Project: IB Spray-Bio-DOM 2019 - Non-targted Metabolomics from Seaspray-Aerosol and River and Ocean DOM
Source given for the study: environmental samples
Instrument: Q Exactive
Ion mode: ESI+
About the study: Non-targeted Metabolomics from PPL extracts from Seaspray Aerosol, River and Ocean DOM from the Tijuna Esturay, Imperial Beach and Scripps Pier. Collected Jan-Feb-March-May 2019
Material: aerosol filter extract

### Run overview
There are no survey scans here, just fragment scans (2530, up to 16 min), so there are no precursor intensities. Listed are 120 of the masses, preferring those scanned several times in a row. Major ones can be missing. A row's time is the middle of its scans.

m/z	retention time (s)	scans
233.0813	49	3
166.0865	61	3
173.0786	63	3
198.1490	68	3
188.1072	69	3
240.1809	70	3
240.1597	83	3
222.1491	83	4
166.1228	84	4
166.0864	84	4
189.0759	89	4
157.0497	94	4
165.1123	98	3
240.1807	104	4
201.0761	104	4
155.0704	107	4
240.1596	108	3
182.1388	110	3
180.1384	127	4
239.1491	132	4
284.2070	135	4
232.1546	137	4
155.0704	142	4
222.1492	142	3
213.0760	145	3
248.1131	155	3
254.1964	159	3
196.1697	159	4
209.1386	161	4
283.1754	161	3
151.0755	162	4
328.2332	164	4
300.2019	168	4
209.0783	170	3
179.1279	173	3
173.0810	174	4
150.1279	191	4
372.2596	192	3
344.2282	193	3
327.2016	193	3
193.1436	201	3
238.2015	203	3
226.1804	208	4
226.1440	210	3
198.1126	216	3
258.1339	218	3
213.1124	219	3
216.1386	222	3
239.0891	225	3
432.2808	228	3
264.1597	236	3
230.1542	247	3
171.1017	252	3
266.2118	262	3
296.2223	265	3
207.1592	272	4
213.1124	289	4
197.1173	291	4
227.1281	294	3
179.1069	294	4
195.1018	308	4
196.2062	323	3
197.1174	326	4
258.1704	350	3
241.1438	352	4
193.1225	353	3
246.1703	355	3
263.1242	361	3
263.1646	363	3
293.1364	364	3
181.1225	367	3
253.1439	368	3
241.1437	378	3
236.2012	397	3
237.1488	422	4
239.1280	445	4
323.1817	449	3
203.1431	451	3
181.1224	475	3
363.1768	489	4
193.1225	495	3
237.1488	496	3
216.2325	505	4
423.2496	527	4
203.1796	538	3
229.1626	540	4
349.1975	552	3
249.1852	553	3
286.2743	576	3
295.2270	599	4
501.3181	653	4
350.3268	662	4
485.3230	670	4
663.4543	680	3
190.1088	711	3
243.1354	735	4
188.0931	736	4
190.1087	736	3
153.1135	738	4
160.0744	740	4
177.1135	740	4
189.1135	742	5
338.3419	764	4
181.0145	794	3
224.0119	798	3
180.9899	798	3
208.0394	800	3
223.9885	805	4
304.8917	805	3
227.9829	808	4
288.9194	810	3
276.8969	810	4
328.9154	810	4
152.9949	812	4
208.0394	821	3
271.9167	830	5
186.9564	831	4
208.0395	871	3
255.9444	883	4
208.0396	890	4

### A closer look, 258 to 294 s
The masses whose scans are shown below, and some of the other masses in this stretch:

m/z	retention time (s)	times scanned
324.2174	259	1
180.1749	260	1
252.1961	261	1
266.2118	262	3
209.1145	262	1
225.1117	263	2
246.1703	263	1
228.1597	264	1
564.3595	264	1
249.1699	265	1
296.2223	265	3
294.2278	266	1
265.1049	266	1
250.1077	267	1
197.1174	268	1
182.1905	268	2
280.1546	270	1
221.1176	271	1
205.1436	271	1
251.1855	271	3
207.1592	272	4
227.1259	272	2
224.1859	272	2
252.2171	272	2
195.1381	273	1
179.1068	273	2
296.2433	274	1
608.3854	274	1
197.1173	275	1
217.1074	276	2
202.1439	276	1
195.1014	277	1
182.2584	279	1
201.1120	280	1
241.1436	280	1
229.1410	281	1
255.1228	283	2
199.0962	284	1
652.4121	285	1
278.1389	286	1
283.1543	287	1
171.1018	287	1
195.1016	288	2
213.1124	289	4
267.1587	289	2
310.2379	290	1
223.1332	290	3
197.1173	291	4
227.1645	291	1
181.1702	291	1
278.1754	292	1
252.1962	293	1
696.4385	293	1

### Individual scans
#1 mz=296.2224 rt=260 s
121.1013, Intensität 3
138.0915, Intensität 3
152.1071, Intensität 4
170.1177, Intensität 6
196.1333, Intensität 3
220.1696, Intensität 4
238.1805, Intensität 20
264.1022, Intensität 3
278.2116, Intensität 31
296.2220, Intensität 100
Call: Composition C17H30NO3+; not identified further. Confidence 0.99.
Peaks:
- 138.0915 C8H12NO+
- 152.1071 C9H14NO+
- 170.1177 C9H16NO2+
- 196.1333 C11H18NO2+
- 220.1696 C14H22NO+ (C3H8O2 lost)
- 238.1805 C14H24NO2+ (C3H6O lost)
- 278.2116 C17H28NO2+ (H2O lost)
- 296.2220 precursor

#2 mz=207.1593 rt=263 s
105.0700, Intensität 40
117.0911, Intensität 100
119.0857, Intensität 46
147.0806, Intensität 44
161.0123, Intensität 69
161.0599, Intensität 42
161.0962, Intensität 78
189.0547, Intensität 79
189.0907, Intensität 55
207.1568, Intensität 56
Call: Composition C10H23O4+; not identified further. A better scan would help confirm this.

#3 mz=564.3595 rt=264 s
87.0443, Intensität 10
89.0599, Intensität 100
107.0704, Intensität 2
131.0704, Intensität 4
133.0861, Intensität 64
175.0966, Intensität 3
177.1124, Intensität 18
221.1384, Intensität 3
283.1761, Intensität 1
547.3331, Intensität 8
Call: [M+NH4]+ of dodecaethylene glycol (C24H50O13); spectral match. OCCOCCOCCOCCOCCOCCOCCOCCOCCOCCOCCOCCO No standard was run, so an isomer is possible.
Peaks:
- 87.0443 C4H7O2+
- 89.0599 C4H9O2+ (*CCOCCO)
- 131.0704 C6H11O3+
- 175.0966 C8H15O4+
- 177.1124 C8H17O4+ (*CCOCCOCCOCCO)
- 221.1384 C10H21O5+ (*CCOCCOCCOCCOCCO)
- 547.3331 C24H51O13+ (NH3 lost)

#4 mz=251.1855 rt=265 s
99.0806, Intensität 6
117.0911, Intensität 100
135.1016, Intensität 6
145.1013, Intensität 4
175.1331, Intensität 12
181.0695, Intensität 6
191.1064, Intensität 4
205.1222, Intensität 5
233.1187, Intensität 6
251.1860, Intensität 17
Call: C12H27O5+; most likely C12H26O5 as [M+H]+. No structure assigned. Confidence 0.98. Class: Organooxygen compounds.
Ranked candidates for C12H26O5 [M+H]+:
- 0.16 Tetrapropylene glycol, CC(O)COC(C)COC(C)COC(C)CO
- 0.07 3-[3-[3-(3-hydroxypropoxy)propoxy]propoxy]propan-1-ol, OCCCOCCCOCCCOCCCO
- 0.06 CC(O)COC(C)COCC(C)OCC(C)O
- 0.04 CC(O)COCC(C)OC(C)COCC(C)O
- 0.67 none of these
Peaks:
- 99.0806 C6H11O+
- 117.0911 C6H13O2+
- 135.1016 C6H15O3+
- 175.1331 C9H19O3+ (C3H8O2 lost)
- 251.1860 precursor

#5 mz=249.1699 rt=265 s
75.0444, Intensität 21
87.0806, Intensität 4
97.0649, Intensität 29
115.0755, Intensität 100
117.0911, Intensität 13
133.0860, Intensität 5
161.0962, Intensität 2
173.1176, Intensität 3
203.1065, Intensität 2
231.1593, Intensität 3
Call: C12H25O5+; most likely C12H24O5 as [M+H]+. No structure assigned. Confidence 0.98.
Peaks:
- 75.0444 C3H7O2+
- 97.0649 C6H9O+
- 115.0755 C6H11O2+
- 117.0911 C6H13O2+

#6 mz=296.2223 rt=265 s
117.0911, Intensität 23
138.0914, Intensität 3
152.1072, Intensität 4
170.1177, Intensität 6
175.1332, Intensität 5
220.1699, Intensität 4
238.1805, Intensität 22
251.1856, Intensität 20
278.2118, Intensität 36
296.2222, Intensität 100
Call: Composition C17H30NO3+; not identified further. Confidence 0.99.
Peaks:
- 117.0911 C6H13O2+
- 138.0914 C8H12NO+
- 152.1072 C9H14NO+
- 170.1177 C9H16NO2+
- 175.1332 C9H19O3+
- 220.1699 C14H22NO+ (C3H8O2 lost)
- 238.1805 C14H24NO2+ (C3H6O lost)
- 278.2118 C17H28NO2+ (H2O lost)
- 296.2222 precursor

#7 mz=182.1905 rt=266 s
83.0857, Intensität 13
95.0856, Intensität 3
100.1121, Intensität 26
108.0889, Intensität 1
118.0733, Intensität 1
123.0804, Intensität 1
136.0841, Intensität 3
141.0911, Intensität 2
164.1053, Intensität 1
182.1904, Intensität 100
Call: Composition C12H24N+; not identified further. A better scan would help confirm this. Confidence 0.98.
Peaks:
- 83.0857 C6H11+ (C6H13N lost)
- 95.0856 C7H11+ (C5H13N lost)
- 100.1121 C6H14N+ (C6H10 lost)
- 182.1904 precursor

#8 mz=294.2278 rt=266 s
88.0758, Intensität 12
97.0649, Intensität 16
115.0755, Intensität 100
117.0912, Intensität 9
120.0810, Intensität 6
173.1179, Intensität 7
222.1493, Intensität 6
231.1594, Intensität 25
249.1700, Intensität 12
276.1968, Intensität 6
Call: C14H32NO5+; most likely C14H28O5 as [M+NH4]+. No structure assigned. Confidence 0.92.
Peaks:
- 97.0649 C6H9O+
- 115.0755 C6H11O2+
- 117.0912 C6H13O2+
- 231.1594 C12H23O4+
- 249.1700 C12H25O5+ (C2H7N lost)

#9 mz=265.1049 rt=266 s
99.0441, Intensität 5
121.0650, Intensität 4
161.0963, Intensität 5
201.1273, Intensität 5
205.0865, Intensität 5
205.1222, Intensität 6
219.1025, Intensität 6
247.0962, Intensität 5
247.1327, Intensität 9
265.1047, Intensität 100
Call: Composition C12H18NaO5+; not identified further. Another ion of the same compound would help confirm this. Confidence 0.98.
Peaks:
- 99.0441 C5H7O2+
- 121.0650 C8H9O+
- 161.0963 C11H13O+
- 205.0865 C12H13O3+
- 265.1047 precursor

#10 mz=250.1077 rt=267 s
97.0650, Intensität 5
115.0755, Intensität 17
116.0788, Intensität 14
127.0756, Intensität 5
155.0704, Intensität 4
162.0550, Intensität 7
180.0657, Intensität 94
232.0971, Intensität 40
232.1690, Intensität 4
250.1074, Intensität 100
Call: Composition C13H16NO4+; not identified further. Confidence 0.99.
Peaks:
- 97.0650 C6H9O+
- 115.0755 C6H11O2+
- 127.0756 C7H11O2+
- 155.0704 C8H11O3+ (C5H5NO lost)
- 162.0550 C9H8NO2+ (C4H8O2 lost)
- 180.0657 C9H10NO3+ (C4H6O lost)
- 232.0971 C13H14NO3+ (H2O lost)
- 250.1074 precursor

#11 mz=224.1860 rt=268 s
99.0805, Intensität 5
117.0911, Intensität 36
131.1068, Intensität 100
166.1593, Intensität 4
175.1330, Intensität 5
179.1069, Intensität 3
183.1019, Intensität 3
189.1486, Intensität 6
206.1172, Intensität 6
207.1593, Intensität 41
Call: C10H26NO4+; most likely C10H22O4 as [M+NH4]+. No structure assigned. Confidence 0.97.
Ranked candidates for C10H22O4 [M+NH4]+:
- 0.08 COCC(C)OCC(C)OCC(C)O
- 0.07 3-[3-(3-methoxypropoxy)propoxy]propan-1-ol, COCCCOCCCOCCCO
- 0.07 1-[1-(2-methoxypropoxy)propan-2-yloxy]propan-2-ol, COC(C)COCC(C)OCC(C)O
- 0.03 1-[2-(2-methoxypropoxy)propoxy]propan-2-ol, COC(C)COC(C)COCC(C)O
- 0.75 none of these
Peaks:
- 99.0805 C6H11O+
- 117.0911 C6H13O2+
- 131.1068 C7H15O2+
- 175.1330 C9H19O3+
- 189.1486 C10H21O3+ (H2O + NH3 lost)
- 207.1593 C10H23O4+ (NH3 lost)

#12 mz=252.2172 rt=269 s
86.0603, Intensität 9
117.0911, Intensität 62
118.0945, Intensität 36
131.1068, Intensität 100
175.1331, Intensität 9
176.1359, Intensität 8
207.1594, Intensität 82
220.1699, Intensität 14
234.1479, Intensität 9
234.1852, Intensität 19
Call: C12H30NO4+; most likely C12H26O4 as [M+NH4]+. No structure assigned. Confidence 0.90. Class: Organooxygen compounds.
Peaks:
- 117.0911 C6H13O2+
- 131.1068 C7H15O2+
- 175.1331 C9H19O3+
- 207.1594 C10H23O4+ (C2H7N lost)

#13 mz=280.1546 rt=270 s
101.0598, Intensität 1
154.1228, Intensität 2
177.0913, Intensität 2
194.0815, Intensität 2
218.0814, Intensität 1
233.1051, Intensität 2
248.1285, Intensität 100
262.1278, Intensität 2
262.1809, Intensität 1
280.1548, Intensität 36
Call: Composition C15H22NO4+; not identified further. Confidence 0.98.
Peaks:
- 248.1285 C14H18NO3+ (CH4O lost)
- 280.1548 precursor

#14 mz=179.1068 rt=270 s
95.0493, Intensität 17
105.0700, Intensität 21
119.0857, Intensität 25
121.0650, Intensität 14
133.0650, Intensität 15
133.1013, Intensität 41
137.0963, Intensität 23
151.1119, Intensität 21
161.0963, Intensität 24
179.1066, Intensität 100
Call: Composition C11H15O2+; not identified further. Confidence 1.00.
Peaks:
- 95.0493 C6H7O+ (C5H8O lost)
- 105.0700 C8H9+ (C3H6O2 lost)
- 119.0857 C9H11+ (C2H4O2 lost)
- 121.0650 C8H9O+ (C3H6O lost)
- 133.0650 C9H9O+ (C2H6O lost)
- 137.0963 C9H13O+ (C2H2O lost)
- 151.1119 C10H15O+ (CO lost)
- 161.0963 C11H13O+ (H2O lost)
- 179.1066 precursor

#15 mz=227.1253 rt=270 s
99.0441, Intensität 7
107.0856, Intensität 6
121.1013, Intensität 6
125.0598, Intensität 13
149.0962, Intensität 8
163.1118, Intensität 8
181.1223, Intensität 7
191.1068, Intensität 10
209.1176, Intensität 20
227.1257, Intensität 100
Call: Composition C10H20NaO4+; not identified further. Another ion of the same compound would help confirm this. Confidence 0.94.
Peaks:
- 99.0441 C5H7O2+
- 107.0856 C8H11+
- 125.0598 C7H9O2+
- 149.0962 C10H13O+
- 227.1257 precursor

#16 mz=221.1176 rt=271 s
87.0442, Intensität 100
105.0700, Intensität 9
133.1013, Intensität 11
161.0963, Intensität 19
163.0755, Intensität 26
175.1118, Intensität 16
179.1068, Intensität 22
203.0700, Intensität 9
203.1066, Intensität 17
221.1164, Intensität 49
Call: Composition C13H17O3+; not identified further. Confidence 1.00.
Peaks:
- 87.0442 C4H7O2+
- 105.0700 C8H9+
- 161.0963 C11H13O+ (C2H4O2 lost)
- 163.0755 C10H11O2+ (C3H6O lost)
- 175.1118 C12H15O+ (CH2O2 lost)
- 179.1068 C11H15O2+ (C2H2O lost)
- 203.1066 C13H15O2+ (H2O lost)
- 221.1164 precursor

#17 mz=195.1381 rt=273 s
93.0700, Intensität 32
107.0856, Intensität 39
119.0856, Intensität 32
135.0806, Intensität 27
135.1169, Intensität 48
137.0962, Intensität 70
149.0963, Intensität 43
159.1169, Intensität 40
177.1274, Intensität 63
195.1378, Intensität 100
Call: Composition C12H19O2+; not identified further. Confidence 1.00.
Peaks:
- 93.0700 C7H9+
- 107.0856 C8H11+ (C4H8O2 lost)
- 119.0856 C9H11+ (C3H8O2 lost)
- 135.0806 C9H11O+ (C3H8O lost)
- 135.1169 C10H15+ (C2H4O2 lost)
- 137.0962 C9H13O+ (C3H6O lost)
- 149.0963 C10H13O+ (C2H6O lost)
- 159.1169 C12H15+ (2 H2O lost)
- 177.1274 C12H17O+ (H2O lost)
- 195.1378 precursor

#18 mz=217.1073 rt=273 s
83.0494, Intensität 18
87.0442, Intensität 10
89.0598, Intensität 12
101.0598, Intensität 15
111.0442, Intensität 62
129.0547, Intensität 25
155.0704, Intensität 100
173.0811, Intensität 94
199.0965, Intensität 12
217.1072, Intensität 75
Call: Composition C10H17O5+; not identified further. Confidence 0.99.
Peaks:
- 83.0494 C5H7O+
- 87.0442 C4H7O2+
- 89.0598 C4H9O2+
- 101.0598 C5H9O2+
- 111.0442 C6H7O2+
- 129.0547 C6H9O3+ (C4H8O2 lost)
- 155.0704 C8H11O3+ (C2H6O2 lost)
- 173.0811 C8H13O4+ (C2H4O lost)
- 199.0965 C10H15O4+ (H2O lost)
- 217.1072 precursor

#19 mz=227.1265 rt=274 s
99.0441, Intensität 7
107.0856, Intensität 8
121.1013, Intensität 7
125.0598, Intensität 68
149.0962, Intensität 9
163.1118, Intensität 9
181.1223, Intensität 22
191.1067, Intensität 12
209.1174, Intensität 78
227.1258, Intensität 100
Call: Ion formula probably C10H20NaO4+. The call may need more than this one scan.

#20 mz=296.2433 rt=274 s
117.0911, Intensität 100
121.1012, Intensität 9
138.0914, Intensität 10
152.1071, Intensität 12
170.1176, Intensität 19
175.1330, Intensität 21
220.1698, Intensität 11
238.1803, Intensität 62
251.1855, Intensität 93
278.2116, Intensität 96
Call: C14H34NO5+; most likely C14H30O5 as [M+NH4]+. No structure assigned. A better scan would help confirm this. Confidence 0.90.
Peaks:
- 117.0911 C6H13O2+
- 152.1071 C9H14NO+
- 251.1855 C12H27O5+ (C2H7N lost)

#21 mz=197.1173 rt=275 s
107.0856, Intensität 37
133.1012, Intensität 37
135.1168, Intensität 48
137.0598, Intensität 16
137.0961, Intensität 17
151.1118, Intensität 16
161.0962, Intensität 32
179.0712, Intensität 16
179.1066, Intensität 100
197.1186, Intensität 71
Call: [M+H]+ of Loliolide (C11H16O3); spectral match. CC1(C)CC(O)CC2(C)OC(=O)C=C12. (Benzofurans).
Peaks:
- 107.0856 C8H11+ (C3H6O3 lost)
- 135.1168 C10H15+ (CH2O3 lost)
- 137.0598 C8H9O2+ (C3H8O lost)
- 137.0961 C9H13O+ (C2H4O2 lost)
- 151.1118 C10H15O+ (CH2O2 lost)
- 161.0962 C11H13O+ (2 H2O lost)
- 179.1066 C11H15O2+ (H2O lost)
- 197.1186 precursor

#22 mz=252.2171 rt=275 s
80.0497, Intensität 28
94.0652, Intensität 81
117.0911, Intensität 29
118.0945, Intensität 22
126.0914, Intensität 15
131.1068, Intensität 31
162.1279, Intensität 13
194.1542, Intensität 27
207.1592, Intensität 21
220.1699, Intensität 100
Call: Ion formula probably C12H30NO4+. A better scan would help confirm this. Confidence 0.87.
Peaks:
- 117.0911 C6H13O2+
- 131.1068 C7H15O2+
- 207.1592 C10H23O4+ (C2H7N lost)

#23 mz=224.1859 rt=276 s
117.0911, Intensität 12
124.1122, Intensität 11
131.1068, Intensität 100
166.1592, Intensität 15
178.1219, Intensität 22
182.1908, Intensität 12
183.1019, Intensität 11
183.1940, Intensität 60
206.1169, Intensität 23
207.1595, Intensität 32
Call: Ion formula probably C10H26NO4+. Confidence 0.57.
Peaks:
- 117.0911 C6H13O2+
- 124.1122 C8H14N+
- 131.1068 C7H15O2+
- 207.1595 C10H23O4+ (NH3 lost)

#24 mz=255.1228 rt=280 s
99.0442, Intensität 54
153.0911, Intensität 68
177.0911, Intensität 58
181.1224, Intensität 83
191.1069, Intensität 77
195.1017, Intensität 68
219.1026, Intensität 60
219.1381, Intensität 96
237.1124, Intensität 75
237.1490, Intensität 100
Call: Composition C13H19O5+; not identified further. Confidence 0.98.
Peaks:
- 99.0442 C5H7O2+
- 153.0911 C9H13O2+
- 177.0911 C11H13O2+ (C2H6O3 lost)
- 181.1224 C11H17O2+ (C2H2O3 lost)
- 191.1069 C12H15O2+ (CH2O2 + H2O lost)
- 195.1017 C11H15O3+ (C2H4O2 lost)
- 219.1026 C13H15O3+ (2 H2O lost)
- 237.1124 C13H17O4+ (H2O lost)

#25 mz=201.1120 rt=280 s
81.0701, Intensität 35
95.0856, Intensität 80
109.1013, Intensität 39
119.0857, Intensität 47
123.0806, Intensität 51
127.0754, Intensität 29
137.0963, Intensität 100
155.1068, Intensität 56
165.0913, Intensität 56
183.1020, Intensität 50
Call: Composition C10H17O4+; not identified further. A better scan would help confirm this. Confidence 0.97.
Peaks:
- 81.0701 C6H9+
- 95.0856 C7H11+
- 109.1013 C8H13+ (C2H4O4 lost)
- 119.0857 C9H11+
- 127.0754 C7H11O2+ (C3H6O2 lost)
- 137.0963 C9H13O+ (CH2O2 + H2O lost)
- 155.1068 C9H15O2+ (CH2O2 lost)
- 165.0913 C10H13O2+ (2 H2O lost)
- 183.1020 C10H15O3+ (H2O lost)

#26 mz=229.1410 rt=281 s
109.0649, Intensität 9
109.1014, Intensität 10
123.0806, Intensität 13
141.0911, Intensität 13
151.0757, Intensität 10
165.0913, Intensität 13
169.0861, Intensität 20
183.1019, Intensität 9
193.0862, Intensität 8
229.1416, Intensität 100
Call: C10H22NaO4+; most likely C10H22O4 as [M+Na]+. No structure assigned. Confidence 0.92. Class: Organooxygen compounds. Another ion of the same compound would help confirm this.
Peaks:
- 109.0649 C7H9O+
- 109.1014 C8H13+
- 141.0911 C8H13O2+
- 229.1416 precursor

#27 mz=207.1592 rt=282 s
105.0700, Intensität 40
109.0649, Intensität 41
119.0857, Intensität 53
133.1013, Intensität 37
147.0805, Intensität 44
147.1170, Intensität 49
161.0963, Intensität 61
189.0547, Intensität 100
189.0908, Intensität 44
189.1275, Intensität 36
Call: This mass peaks at the same time as that of scan 11, and the two masses fit one molecule, C10H22O4, as [M+NH4]+ there and [M+H]+ here. That would make the ion C10H23O4+.

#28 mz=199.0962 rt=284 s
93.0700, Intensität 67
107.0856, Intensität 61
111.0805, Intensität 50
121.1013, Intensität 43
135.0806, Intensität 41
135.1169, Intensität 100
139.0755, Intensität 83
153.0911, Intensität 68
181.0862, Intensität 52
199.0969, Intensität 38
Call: C10H15O4+; most likely C10H14O4 as [M+H]+. No structure assigned. Confidence 0.82.
Peaks:
- 93.0700 C7H9+
- 107.0856 C8H11+ (C2H4O4 lost)
- 111.0805 C7H11O+ (C3H4O3 lost)
- 135.0806 C9H11O+ (CH2O2 + H2O lost)
- 139.0755 C8H11O2+ (C2H4O2 lost)
- 153.0911 C9H13O2+ (CH2O2 lost)
- 181.0862 C10H13O3+ (H2O lost)
- 199.0969 precursor

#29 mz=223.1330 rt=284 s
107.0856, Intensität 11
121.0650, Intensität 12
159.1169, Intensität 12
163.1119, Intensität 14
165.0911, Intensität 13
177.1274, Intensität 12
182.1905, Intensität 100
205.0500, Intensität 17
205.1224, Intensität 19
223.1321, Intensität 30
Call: Composition C13H19O3+; not identified further.

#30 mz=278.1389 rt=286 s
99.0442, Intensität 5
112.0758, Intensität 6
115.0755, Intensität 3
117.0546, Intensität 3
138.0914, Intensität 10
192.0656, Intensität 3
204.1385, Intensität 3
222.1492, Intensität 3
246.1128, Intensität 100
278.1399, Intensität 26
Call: C15H20NO4+; most likely C15H19NO4 as [M+H]+. No structure assigned. Confidence 0.82.
Peaks:
- 99.0442 C5H7O2+
- 112.0758 C6H10NO+
- 138.0914 C8H12NO+
- 246.1128 C14H16NO3+ (CH4O lost)
- 278.1399 precursor

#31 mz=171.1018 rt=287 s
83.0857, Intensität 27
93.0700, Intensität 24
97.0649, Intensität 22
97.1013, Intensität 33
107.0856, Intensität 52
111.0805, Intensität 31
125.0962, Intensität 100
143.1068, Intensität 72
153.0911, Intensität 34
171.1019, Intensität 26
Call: Composition C9H15O3+; not identified further. Confidence 1.00.
Peaks:
- 83.0857 C6H11+ (C3H4O3 lost)
- 93.0700 C7H9+ (C2H6O3 lost)
- 97.0649 C6H9O+ (C3H6O2 lost)
- 97.1013 C7H13+ (C2H2O3 lost)
- 107.0856 C8H11+ (CH2O2 + H2O lost)
- 111.0805 C7H11O+ (C2H4O2 lost)
- 125.0962 C8H13O+ (CH2O2 lost)
- 143.1068 C8H15O2+ (CO lost)
- 153.0911 C9H13O2+ (H2O lost)
- 171.1019 precursor

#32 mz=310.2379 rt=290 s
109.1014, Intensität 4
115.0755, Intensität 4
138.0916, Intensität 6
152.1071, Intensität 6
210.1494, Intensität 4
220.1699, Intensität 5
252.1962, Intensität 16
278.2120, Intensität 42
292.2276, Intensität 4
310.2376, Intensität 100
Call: Composition C18H32NO3+; not identified further. Confidence 0.94.
Peaks:
- 109.1014 C8H13+
- 115.0755 C6H11O2+
- 138.0916 C8H12NO+
- 152.1071 C9H14NO+
- 210.1494 C12H20NO2+
- 220.1699 C14H22NO+ (C4H10O2 lost)
- 252.1962 C15H26NO2+ (C3H6O lost)
- 278.2120 C17H28NO2+ (CH4O lost)
- 292.2276 C18H30NO2+ (H2O lost)
- 310.2376 precursor

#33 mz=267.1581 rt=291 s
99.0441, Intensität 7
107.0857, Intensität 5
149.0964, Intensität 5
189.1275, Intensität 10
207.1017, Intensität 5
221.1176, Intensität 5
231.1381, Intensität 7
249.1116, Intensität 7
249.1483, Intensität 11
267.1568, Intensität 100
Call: Mass differences fit H2O to 249.1483. Low-mass fragments fit 149.0964 C10H13O+, 107.0857 C8H11+, 99.0441 C5H7O2+.

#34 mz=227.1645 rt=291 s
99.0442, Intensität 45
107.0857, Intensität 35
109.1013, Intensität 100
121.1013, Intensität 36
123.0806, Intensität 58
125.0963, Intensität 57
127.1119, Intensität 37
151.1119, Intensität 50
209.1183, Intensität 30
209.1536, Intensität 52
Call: C13H23O3+; most likely C13H22O3 as [M+H]+. No structure assigned. Confidence 0.87.
Ranked candidates for C13H22O3 [M+H]+:
- 0.19 6,6-dimethyl-2,5,10-undecanetrione, CC(=O)CCCC(C)(C)C(=O)CCC(C)=O
- 0.81 none of these
Peaks:
- 99.0442 C5H7O2+
- 107.0857 C8H11+
- 109.1013 C8H13+
- 125.0963 C8H13O+
- 127.1119 C8H15O+
- 151.1119 C10H15O+ (C3H8O2 lost)
- 209.1536 C13H21O2+ (H2O lost)

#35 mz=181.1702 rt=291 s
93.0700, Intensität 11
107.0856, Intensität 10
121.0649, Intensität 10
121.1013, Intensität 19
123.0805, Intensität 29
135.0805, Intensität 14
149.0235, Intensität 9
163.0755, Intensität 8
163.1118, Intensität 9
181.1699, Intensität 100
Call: Ion formula probably C11H21N2+. A better scan would help confirm this.

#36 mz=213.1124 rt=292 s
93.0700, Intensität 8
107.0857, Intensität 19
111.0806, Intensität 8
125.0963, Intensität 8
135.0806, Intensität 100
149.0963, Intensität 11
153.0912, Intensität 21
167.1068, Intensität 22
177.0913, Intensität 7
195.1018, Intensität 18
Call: Composition C11H17O4+; not identified further. Confidence 1.00.
Peaks:
- 93.0700 C7H9+
- 107.0857 C8H11+
- 111.0806 C7H11O+
- 125.0963 C8H13O+ (C3H4O3 lost)
- 135.0806 C9H11O+ (C2H6O3 lost)
- 149.0963 C10H13O+ (CH2O2 + H2O lost)
- 153.0912 C9H13O2+ (C2H4O2 lost)
- 167.1068 C10H15O2+ (CH2O2 lost)
- 177.0913 C11H13O2+ (2 H2O lost)
- 195.1018 C11H15O3+ (H2O lost)

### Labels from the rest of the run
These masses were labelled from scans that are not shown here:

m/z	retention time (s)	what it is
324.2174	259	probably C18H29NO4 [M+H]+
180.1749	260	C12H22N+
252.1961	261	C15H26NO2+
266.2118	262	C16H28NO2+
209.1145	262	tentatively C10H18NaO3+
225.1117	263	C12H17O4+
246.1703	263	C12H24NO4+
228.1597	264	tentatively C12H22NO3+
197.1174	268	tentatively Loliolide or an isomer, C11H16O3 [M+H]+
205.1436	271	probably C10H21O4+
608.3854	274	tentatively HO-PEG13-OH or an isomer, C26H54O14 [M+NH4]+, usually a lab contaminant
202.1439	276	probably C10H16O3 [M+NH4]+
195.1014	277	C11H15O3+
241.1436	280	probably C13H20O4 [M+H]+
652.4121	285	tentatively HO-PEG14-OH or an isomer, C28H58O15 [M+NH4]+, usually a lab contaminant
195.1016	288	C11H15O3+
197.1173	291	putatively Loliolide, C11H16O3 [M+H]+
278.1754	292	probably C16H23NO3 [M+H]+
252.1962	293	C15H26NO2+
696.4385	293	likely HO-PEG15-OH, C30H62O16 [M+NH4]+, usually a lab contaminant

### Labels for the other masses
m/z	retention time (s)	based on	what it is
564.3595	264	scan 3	putatively dodecaethylene glycol, C24H50O13 [M+NH4]+, usually a lab contaminant
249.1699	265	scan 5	probably C12H24O5 [M+H]+
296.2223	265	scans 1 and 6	C17H30NO3+
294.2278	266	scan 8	probably C14H28O5 [M+NH4]+
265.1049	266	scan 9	probably C12H18NaO5+
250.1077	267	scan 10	C13H16NO4+
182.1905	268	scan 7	probably C12H24N+
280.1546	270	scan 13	C15H22NO4+
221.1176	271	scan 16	C13H17O3+
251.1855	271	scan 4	probably C12H26O5 [M+H]+
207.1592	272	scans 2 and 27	probably C10H22O4 [M+H]+ (the spectrum may be mixed)
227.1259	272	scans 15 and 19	probably C10H20NaO4+
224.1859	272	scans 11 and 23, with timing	probably [M+NH4]+ of the molecule that gives 207.1592 (C10H22O4)
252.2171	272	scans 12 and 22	probably C12H26O4 [M+NH4]+
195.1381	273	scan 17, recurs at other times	C12H19O2+ (perhaps background, or a peak's tail)
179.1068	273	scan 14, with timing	probably [M+H-H2O]+ of the molecule that gives 197.1173 (putatively Loliolide)
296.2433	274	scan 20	probably C14H30O5 [M+NH4]+
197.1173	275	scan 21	putatively Loliolide, C11H16O3 [M+H]+
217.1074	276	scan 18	C10H17O5+
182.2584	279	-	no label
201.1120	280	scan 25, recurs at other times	probably C10H17O4+ (perhaps background, or a peak's tail)
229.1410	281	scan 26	probably C10H22O4 [M+Na]+
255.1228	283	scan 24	C13H19O5+
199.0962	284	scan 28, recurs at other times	probably C10H14O4 [M+H]+ (perhaps background, or a peak's tail)
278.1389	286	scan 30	probably C15H19NO4 [M+H]+
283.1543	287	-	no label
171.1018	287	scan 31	C9H15O3+
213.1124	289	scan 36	C11H17O4+
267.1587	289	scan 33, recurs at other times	no label (perhaps background, or a peak's tail)
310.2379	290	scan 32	C18H32NO3+
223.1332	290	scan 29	probably C13H19O3+
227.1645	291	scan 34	probably C13H22O3 [M+H]+
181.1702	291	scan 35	tentatively C11H21N2+

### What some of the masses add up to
- At 272 s, 2 masses probably come from one molecule, C10H22O4: 207.1592 [M+H]+ and 224.1859 [M+NH4]+.
- At 275 s, 2 masses probably come from one molecule, putatively Loliolide (C11H16O3): 197.1173 [M+H]+ and 179.1068 [M+H-H2O]+.